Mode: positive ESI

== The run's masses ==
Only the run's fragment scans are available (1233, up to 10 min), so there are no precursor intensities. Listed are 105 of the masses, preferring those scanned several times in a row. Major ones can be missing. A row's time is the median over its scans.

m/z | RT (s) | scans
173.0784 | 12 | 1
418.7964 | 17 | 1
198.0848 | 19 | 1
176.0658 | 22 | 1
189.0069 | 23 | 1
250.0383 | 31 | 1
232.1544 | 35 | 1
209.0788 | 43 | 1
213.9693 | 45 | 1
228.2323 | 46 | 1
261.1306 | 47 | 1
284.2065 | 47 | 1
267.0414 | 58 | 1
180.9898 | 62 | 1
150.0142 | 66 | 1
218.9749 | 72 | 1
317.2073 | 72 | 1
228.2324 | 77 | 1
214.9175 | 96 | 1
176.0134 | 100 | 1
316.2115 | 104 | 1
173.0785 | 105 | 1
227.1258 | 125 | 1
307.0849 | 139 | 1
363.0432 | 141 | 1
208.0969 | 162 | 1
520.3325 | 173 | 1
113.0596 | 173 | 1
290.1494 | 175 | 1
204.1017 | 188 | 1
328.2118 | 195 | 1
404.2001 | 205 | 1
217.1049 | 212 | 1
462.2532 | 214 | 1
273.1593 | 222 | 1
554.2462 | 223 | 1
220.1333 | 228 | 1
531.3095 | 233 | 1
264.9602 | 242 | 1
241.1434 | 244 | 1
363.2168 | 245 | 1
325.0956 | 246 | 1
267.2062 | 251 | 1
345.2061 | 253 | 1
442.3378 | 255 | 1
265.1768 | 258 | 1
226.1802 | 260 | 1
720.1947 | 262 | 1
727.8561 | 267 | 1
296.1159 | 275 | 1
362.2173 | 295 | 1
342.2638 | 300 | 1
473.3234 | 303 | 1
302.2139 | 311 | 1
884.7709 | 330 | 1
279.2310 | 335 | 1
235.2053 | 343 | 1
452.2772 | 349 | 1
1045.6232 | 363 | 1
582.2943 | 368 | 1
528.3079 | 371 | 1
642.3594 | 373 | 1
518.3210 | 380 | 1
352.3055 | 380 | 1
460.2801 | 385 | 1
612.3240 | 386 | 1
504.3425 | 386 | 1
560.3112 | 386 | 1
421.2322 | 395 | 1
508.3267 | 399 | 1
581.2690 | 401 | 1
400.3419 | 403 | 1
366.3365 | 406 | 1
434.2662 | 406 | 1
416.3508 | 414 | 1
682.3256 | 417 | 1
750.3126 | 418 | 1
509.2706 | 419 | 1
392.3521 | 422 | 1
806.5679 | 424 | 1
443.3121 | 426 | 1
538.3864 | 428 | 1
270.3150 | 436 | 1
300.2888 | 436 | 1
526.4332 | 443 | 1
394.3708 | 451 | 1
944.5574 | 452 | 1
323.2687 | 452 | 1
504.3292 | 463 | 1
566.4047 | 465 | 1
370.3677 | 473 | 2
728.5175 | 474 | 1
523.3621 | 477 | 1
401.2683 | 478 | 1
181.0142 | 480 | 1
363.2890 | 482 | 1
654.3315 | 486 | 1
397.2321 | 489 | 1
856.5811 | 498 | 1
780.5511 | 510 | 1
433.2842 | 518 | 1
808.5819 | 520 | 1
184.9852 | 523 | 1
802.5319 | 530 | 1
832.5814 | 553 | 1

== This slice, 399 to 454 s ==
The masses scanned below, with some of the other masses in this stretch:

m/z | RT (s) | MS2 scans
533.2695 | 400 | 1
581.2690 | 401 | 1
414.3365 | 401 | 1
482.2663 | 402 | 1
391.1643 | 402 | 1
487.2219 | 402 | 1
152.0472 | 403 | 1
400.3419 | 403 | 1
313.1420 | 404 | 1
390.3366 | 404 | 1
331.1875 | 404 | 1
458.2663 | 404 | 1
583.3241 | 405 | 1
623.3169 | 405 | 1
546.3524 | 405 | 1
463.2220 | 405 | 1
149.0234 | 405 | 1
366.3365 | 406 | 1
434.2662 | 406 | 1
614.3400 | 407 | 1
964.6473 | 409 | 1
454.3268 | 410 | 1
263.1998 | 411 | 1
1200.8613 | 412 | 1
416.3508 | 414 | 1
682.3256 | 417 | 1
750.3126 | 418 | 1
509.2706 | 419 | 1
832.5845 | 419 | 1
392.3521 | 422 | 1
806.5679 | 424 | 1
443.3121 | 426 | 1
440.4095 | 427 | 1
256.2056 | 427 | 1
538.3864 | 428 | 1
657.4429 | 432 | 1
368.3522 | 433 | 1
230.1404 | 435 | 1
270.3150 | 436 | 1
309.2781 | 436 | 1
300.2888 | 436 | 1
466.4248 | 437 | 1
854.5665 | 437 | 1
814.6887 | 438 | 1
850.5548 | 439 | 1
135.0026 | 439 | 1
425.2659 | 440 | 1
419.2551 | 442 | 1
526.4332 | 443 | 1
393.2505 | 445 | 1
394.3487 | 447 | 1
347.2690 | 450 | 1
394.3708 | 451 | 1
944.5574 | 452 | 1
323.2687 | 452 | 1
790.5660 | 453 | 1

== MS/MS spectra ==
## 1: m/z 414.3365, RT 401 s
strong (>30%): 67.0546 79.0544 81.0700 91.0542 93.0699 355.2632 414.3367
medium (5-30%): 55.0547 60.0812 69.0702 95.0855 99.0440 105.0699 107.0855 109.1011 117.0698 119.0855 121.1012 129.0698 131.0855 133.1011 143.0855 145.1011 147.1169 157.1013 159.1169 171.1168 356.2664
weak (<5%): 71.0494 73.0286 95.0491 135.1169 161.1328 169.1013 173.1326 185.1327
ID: Probably FA 22:6 ester of choline, C27H44NO2, as [M]+. Confidence 0.75.
Peaks:
55.0547 C4H7+
60.0812 C3H10N+
67.0546 C5H7+
69.0702 C5H9+
71.0494 C4H7O+
73.0286 C3H5O2+
79.0544 C6H7+
81.0700 C6H9+
91.0542 C7H7+
93.0699 C7H9+
95.0491 C6H7O+
95.0855 C7H11+
99.0440 C5H7O2+
105.0699 C8H9+
107.0855 C8H11+
109.1011 C8H13+
117.0698 C9H9+
119.0855 C9H11+
121.1012 C9H13+
129.0698 C10H9+
131.0855 C10H11+
133.1011 C10H13+
135.1169 C10H15+
143.0855 C11H11+
145.1011 C11H13+
147.1169 C11H15+
157.1013 C12H13+
159.1169 C12H15+
161.1328 C12H17+
169.1013 C13H13+
171.1168 C13H15+
173.1326 C13H17+
185.1327 C14H17+
355.2632 C24H35O2+ loss of C3H9N
414.3367 C27H44NO2+ precursor

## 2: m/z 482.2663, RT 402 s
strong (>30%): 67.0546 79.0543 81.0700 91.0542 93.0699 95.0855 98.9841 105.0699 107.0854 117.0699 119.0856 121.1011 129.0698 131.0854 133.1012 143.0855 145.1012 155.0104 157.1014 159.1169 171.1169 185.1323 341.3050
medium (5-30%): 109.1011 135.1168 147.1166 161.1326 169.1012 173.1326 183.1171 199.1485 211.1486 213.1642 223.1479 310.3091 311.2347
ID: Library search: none. Tentative formulas, best first: C25H41NO6P+ 0.55. If right, neutral C25H40NO6P, [M+H]+. Assuming C25H41NO6P+: fragments: 311.2347 C15H36O4P+, 223.1479 C17H19+, 213.1642 C16H21+, 211.1486 C16H19+, 199.1485 C15H19+, 185.1323 C14H17+, 183.1171 C14H15+, 173.1326 C13H17+, 171.1169 C13H15+, 169.1012 C13H13+, 161.1326 C12H17+, 159.1169 C12H15+, 157.1014 C12H13+, 155.0104 C3H8O5P+, 147.1166 C11H15+, 145.1012 C11H13+, 143.0855 C11H11+, 135.1168 C10H15+, 133.1012 C10H13+, 131.0854 C10H11+, 129.0698 C10H9+, 121.1011 C9H13+, 119.0856 C9H11+, 117.0699 C9H9+, 109.1011 C8H13+, 107.0854 C8H11+, 105.0699 C8H9+, 98.9841 H4O4P+, 95.0855 C7H11+, 93.0699 C7H9+, 91.0542 C7H7+, 81.0700 C6H9+, 79.0543 C6H7+, 67.0546 C5H7+.

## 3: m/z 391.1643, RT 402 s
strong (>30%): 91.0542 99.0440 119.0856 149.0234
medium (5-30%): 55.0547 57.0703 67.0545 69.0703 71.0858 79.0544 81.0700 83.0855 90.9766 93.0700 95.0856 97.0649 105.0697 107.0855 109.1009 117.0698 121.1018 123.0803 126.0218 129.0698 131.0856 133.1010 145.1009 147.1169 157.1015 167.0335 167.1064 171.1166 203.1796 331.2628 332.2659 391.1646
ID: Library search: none. Tentative formulas, best first: C23H23N2O4+ 0.23. Low-mass fragments fit 171.1166 C13H15+, 157.1015 C12H13+, 147.1169 C11H15+, 145.1009 C11H13+, 133.1010 C10H13+, 131.0856 C10H11+, 129.0698 C10H9+, 123.0803 C8H11O+, 121.1018 C9H13+, 119.0856 C9H11+, 117.0698 C9H9+, 109.1009 C8H13+, 107.0855 C8H11+, 105.0697 C8H9+, 99.0440 C5H7O2+, 97.0649 C6H9O+, 95.0856 C7H11+, 93.0700 C7H9+, 91.0542 C7H7+, 83.0855 C6H11+, 81.0700 C6H9+, 79.0544 C6H7+, 71.0858 C5H11+, 69.0703 C5H9+, 67.0545 C5H7+, 57.0703 C4H9+, 55.0547 C4H7+. Often a marker: 91.0542 (benzyl or tropylium); isomers are possible.

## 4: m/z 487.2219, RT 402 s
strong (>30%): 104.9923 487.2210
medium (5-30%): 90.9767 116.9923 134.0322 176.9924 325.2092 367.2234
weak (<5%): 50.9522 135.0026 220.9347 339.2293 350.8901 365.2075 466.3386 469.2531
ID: Tentative composition C22H41KO7P+. This ion alone may not settle the call.

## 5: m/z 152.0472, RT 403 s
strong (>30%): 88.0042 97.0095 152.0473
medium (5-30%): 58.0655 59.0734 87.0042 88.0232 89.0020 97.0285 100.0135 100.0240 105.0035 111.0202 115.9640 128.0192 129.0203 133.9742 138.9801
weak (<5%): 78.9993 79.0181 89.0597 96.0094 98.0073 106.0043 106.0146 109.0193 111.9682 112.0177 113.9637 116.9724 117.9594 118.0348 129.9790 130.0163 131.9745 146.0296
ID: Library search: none. No formula scored well. Low-mass fragments fit 97.0285 C5H5O2+, 58.0655 C3H8N+.

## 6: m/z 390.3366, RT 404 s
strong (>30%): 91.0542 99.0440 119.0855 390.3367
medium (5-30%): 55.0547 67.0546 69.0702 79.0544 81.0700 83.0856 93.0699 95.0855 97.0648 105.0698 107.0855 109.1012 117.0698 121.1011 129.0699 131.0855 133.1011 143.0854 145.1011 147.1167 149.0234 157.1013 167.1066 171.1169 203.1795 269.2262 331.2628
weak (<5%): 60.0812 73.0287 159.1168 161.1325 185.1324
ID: Probably FA 20:4 ester of choline, C25H44NO2, as [M]+. Confidence 0.72.
Peaks:
55.0547 C4H7+
60.0812 C3H10N+
67.0546 C5H7+
69.0702 C5H9+
73.0287 C3H5O2+
79.0544 C6H7+
81.0700 C6H9+
83.0856 C6H11+
91.0542 C7H7+
93.0699 C7H9+
95.0855 C7H11+
97.0648 C6H9O+
99.0440 C5H7O2+
105.0698 C8H9+
107.0855 C8H11+
109.1012 C8H13+
117.0698 C9H9+
119.0855 C9H11+
121.1011 C9H13+
129.0699 C10H9+
131.0855 C10H11+
133.1011 C10H13+
143.0854 C11H11+
145.1011 C11H13+
147.1167 C11H15+
157.1013 C12H13+
159.1168 C12H15+
161.1325 C12H17+
167.1066 C10H15O2+
171.1169 C13H15+
185.1324 C14H17+
203.1795 C15H23+ loss of C10H21NO2
331.2628 C22H35O2+ loss of C3H9N
390.3367 C25H44NO2+ precursor

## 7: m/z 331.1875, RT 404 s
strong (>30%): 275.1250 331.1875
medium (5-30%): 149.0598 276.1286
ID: Tentative composition C18H28NaO4+. A better scan would help confirm this. Confidence 0.88.
Peaks:
149.0598 C9H9O2+ loss of C9H19NaO2
275.1250 C14H20NaO4+ loss of C4H8
331.1875 C18H28NaO4+ precursor

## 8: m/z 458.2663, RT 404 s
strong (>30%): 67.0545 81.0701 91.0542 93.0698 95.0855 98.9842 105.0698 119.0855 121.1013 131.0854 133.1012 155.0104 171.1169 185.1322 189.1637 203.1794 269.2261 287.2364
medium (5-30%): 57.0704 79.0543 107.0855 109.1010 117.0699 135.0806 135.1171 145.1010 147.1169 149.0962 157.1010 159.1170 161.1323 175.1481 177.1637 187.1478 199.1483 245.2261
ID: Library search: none. Tentative formulas, best first: C23H41NO6P+ 0.80. If right, neutral C23H40NO6P, [M+H]+. Assuming C23H41NO6P+: fragments: 287.2364 C20H31O+, 269.2261 C20H29+, 245.2261 C18H29+, 203.1794 C15H23+, 199.1483 C15H19+, 189.1637 C14H21+, 187.1478 C14H19+, 185.1322 C14H17+, 177.1637 C13H21+, 175.1481 C13H19+, 171.1169 C13H15+, 161.1323 C12H17+, 159.1170 C12H15+, 157.1010 C12H13+, 155.0104 C3H8O5P+, 149.0962 C10H13O+, 147.1169 C11H15+, 145.1010 C11H13+, 135.1171 C10H15+, 135.0806 C9H11O+, 133.1012 C10H13+, 131.0854 C10H11+, 121.1013 C9H13+, 119.0855 C9H11+, 117.0699 C9H9+, 109.1010 C8H13+, 107.0855 C8H11+, 105.0698 C8H9+, 98.9842 H4O4P+, 95.0855 C7H11+, 93.0698 C7H9+, 91.0542 C7H7+, 81.0701 C6H9+, 79.0543 C6H7+, 67.0545 C5H7+, 57.0704 C4H9+.

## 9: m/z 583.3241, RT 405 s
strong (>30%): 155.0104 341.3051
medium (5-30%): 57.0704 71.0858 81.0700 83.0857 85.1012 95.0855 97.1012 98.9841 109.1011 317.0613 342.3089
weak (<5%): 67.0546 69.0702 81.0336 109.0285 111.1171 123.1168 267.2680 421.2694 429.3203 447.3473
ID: Probably LPI 18:0, C27H53O12P, as [M+H-H2O]+. Confidence 0.84.
Peaks:
57.0704 C4H9+
67.0546 C5H7+
71.0858 C5H11+
81.0700 C6H9+
83.0857 C6H11+
85.1012 C6H13+
95.0855 C7H11+
97.1012 C7H13+
98.9841 H4O4P+
109.1011 C8H13+
123.1168 C9H15+
155.0104 C3H8O5P+
341.3051 C21H41O3+

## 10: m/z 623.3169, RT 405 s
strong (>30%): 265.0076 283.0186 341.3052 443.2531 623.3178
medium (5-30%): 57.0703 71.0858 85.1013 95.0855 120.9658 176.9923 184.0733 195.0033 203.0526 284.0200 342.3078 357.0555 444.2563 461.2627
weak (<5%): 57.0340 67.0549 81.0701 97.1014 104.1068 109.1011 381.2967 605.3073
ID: Probably LPI 18:0, C27H53O12P, as [M+Na]+. Confidence 0.76.
Peaks:
57.0703 C4H9+
71.0858 C5H11+
81.0701 C6H9+
85.1013 C6H13+
95.0855 C7H11+
176.9923 C3H7NaO5P+
195.0033 C3H9NaO6P+
203.0526 C6H12NaO6+
265.0076 C6H11NaO8P+
283.0186 C6H13NaO9P+
341.3052 C21H41O3+
357.0555 C9H19NaO11P+
381.2967 C21H42NaO4+
443.2531 C21H41NaO6P+ loss of C6H12O6
461.2627 C21H43NaO7P+ loss of C6H10O5
623.3178 C27H53NaO12P+ precursor

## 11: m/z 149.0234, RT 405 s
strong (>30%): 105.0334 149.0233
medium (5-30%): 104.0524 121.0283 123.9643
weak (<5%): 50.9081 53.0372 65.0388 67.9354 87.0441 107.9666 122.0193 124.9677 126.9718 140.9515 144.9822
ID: Tentative composition C8H5O3+. Possibly formed in the source. Confidence 0.64.
Peaks:
65.0388 C5H5+ loss of C3O3
105.0334 C7H5O+ loss of CO2
121.0283 C7H5O2+ loss of CO
149.0233 C8H5O3+ precursor

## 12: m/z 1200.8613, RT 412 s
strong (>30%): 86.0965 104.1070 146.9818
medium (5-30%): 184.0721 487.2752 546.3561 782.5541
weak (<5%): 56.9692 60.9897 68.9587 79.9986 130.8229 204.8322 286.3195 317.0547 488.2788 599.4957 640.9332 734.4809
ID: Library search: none. No formula scored well. Low-mass fragments fit 104.1070 C5H14NO+, 86.0965 C5H12N+. Often a marker: 104.1070 (choline); isomers are possible.

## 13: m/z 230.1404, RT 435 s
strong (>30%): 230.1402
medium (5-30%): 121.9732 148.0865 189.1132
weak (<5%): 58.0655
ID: Tentative composition C12H16N5+. A better scan would help confirm this. Confidence 0.66.
Peaks:
58.0655 C3H8N+ loss of C9H8N4
148.0865 C8H10N3+ loss of C4H6N2
189.1132 C10H13N4+ loss of C2H3N
230.1402 C12H16N5+ precursor

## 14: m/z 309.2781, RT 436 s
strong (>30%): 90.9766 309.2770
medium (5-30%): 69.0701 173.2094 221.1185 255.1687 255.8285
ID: Tentative composition C20H37O2+.

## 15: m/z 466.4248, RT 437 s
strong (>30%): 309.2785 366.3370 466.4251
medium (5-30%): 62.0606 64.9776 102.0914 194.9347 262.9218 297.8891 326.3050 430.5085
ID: Ion C29H56NO3+, likely [M+H]+ of C29H55NO3; structure open. Confidence 0.77.
Peaks:
62.0606 C2H8NO+
102.0914 C5H12NO+
309.2785 C20H37O2+ loss of C9H19NO
326.3050 C20H40NO2+ loss of C9H16O
366.3370 C23H44NO2+ loss of C6H12O
466.4251 C29H56NO3+ precursor
Ranked candidates for C29H55NO3 [M+H]+:
CCCCCCCCC=CCCCCCCCC(=O)OCCN1C(C)(C)CC(O)CC1(C)C (in silico), p=18%
not listed, p=82%

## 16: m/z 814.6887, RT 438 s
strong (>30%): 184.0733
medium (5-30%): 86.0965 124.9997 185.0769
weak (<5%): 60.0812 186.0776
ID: [M+H]+ of SM 42:2;O2, C47H93N2O6P. The selected precursor is its M+1 isotope peak. Confidence 0.93.

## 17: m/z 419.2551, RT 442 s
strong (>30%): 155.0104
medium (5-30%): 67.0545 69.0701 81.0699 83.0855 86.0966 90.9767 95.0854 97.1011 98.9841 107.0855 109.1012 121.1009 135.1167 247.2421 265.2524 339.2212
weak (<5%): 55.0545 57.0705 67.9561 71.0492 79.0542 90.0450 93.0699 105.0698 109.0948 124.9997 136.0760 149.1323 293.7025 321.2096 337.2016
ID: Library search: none. No formula scored well. Low-mass fragments fit 135.1167 C10H15+, 121.1009 C9H13+, 109.1012 C8H13+, 107.0855 C8H11+, 97.1011 C7H13+, 95.0854 C7H11+, 86.0966 C5H12N+, 83.0855 C6H11+, 81.0699 C6H9+, 69.0701 C5H9+, 67.0545 C5H7+. Often a marker: 86.0966 (leucine or isoleucine immonium); isomers are possible.

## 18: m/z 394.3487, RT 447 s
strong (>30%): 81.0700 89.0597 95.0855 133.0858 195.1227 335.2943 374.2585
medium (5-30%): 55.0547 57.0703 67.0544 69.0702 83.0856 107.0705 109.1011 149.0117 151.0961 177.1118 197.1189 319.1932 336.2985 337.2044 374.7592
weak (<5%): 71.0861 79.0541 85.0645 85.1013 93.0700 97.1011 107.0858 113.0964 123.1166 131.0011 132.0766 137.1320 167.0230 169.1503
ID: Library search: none. No formula scored well. Low-mass fragments fit 133.0858 C6H13O3+, 109.1011 C8H13+, 107.0705 C4H11O3+, 95.0855 C7H11+, 89.0597 C4H9O2+, 83.0856 C6H11+, 81.0700 C6H9+, 69.0702 C5H9+, 67.0544 C5H7+, 57.0703 C4H9+, 55.0547 C4H7+. Often a marker: 133.0858 (polyethylene glycol unit), 89.0597 (polyethylene glycol unit); isomers are possible.

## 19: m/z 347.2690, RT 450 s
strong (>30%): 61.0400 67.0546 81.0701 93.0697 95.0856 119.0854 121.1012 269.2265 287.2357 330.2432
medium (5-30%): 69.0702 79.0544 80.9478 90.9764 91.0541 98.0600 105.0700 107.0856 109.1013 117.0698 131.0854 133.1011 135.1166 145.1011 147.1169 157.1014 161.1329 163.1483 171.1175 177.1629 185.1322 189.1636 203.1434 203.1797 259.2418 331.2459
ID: Ion C21H35N2O2+, likely [M+H]+ of C21H34N2O2; structure open. Confidence 0.86.
Peaks:
67.0546 C5H7+
69.0702 C5H9+
79.0544 C6H7+
81.0701 C6H9+
91.0541 C7H7+
93.0697 C7H9+
95.0856 C7H11+
98.0600 C5H8NO+
105.0700 C8H9+
107.0856 C8H11+
109.1013 C8H13+
117.0698 C9H9+
119.0854 C9H11+
121.1012 C9H13+
131.0854 C10H11+
133.1011 C10H13+
135.1166 C10H15+
145.1011 C11H13+
147.1169 C11H15+
157.1014 C12H13+ loss of C9H22N2O2
161.1329 C12H17+ loss of C9H18N2O2
163.1483 C12H19+ loss of C9H16N2O2
171.1175 C13H15+ loss of C8H20N2O2
177.1629 C13H21+ loss of C8H14N2O2
185.1322 C14H17+ loss of C7H18N2O2
189.1636 C14H21+ loss of C7H14N2O2
203.1434 C14H19O+ loss of C7H16N2O
203.1797 C15H23+ loss of C6H12N2O2
259.2418 C19H31+ loss of C2H4N2O2
269.2265 C20H29+ loss of CH6N2O2
287.2357 C20H31O+ loss of CH4N2O
330.2432 C21H32NO2+ loss of NH3
Ranked candidates for C21H34N2O2 [M+H]+:
CCCCCC=CCC=CCC=CCC=CCCCC(=O)NC(N)=O (in silico), p=19%
not listed, p=81%

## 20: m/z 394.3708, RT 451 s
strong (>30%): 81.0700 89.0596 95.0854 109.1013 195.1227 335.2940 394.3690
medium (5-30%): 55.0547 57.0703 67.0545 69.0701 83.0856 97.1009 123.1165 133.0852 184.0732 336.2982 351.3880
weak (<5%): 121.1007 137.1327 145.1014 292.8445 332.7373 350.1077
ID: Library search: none. No formula scored well. Low-mass fragments fit 145.1014 C11H13+, 137.1327 C10H17+, 123.1165 C9H15+, 121.1007 C9H13+, 109.1013 C8H13+, 97.1009 C7H13+, 95.0854 C7H11+, 89.0596 C4H9O2+, 83.0856 C6H11+, 81.0700 C6H9+, 69.0701 C5H9+, 67.0545 C5H7+, 57.0703 C4H9+, 55.0547 C4H7+. Often a marker: 89.0596 (polyethylene glycol unit); isomers are possible.

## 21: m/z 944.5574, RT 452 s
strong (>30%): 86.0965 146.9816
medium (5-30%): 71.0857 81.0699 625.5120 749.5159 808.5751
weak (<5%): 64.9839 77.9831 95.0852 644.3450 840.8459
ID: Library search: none. No formula scored well. Low-mass fragments fit 86.0965 C5H12N+, 81.0699 C6H9+, 71.0857 C5H11+. Often a marker: 86.0965 (leucine or isoleucine immonium); isomers are possible.

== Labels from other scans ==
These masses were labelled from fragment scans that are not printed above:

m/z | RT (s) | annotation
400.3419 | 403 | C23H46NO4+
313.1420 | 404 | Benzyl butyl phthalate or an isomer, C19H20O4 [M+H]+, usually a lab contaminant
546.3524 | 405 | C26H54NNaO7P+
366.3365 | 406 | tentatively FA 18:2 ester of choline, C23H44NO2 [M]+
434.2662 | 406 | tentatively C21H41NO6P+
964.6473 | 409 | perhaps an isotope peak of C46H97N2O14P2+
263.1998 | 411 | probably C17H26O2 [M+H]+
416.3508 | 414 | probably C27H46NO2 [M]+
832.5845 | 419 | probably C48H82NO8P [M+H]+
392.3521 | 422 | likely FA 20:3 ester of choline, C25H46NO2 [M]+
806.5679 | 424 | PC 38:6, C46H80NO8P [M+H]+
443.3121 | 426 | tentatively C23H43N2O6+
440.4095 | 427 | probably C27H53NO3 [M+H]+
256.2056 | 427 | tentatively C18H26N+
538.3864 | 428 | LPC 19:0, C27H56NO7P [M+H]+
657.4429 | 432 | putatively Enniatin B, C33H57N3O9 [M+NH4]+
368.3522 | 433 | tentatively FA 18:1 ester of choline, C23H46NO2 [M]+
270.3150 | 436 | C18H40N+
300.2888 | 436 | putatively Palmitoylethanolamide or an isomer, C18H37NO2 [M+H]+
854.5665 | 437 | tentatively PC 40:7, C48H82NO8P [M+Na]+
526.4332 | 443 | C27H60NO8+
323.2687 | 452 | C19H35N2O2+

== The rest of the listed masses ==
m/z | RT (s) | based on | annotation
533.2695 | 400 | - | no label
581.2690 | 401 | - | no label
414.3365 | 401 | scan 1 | likely FA 22:6 ester of choline, C27H44NO2 [M]+
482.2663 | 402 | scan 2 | no label
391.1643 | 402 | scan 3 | no label
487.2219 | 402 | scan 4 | tentatively C22H41KO7P+
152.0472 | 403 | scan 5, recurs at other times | no label (perhaps background, or a peak's tail)
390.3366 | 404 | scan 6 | likely FA 20:4 ester of choline, C25H44NO2 [M]+
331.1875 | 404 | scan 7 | tentatively C18H28NaO4+
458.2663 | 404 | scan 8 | no label
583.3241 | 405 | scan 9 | likely LPI 18:0, C27H53O12P [M+H-H2O]+
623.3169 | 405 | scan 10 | likely LPI 18:0, C27H53O12P [M+Na]+
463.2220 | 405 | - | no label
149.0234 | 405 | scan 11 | tentatively C8H5O3+
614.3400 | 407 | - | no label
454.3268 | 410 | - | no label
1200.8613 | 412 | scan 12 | no label
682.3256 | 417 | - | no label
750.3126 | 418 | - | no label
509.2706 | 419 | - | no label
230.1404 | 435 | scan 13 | tentatively C12H16N5+
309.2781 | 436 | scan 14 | tentatively C20H37O2+
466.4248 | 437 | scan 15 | probably C29H55NO3 [M+H]+
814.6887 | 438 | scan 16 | perhaps an isotope peak of C47H94N2O6P+
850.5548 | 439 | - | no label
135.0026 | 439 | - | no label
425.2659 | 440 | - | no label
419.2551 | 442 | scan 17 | no label
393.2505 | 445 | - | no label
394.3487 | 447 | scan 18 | no label
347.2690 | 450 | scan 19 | probably C21H34N2O2 [M+H]+
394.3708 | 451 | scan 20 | no label
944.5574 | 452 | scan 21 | no label
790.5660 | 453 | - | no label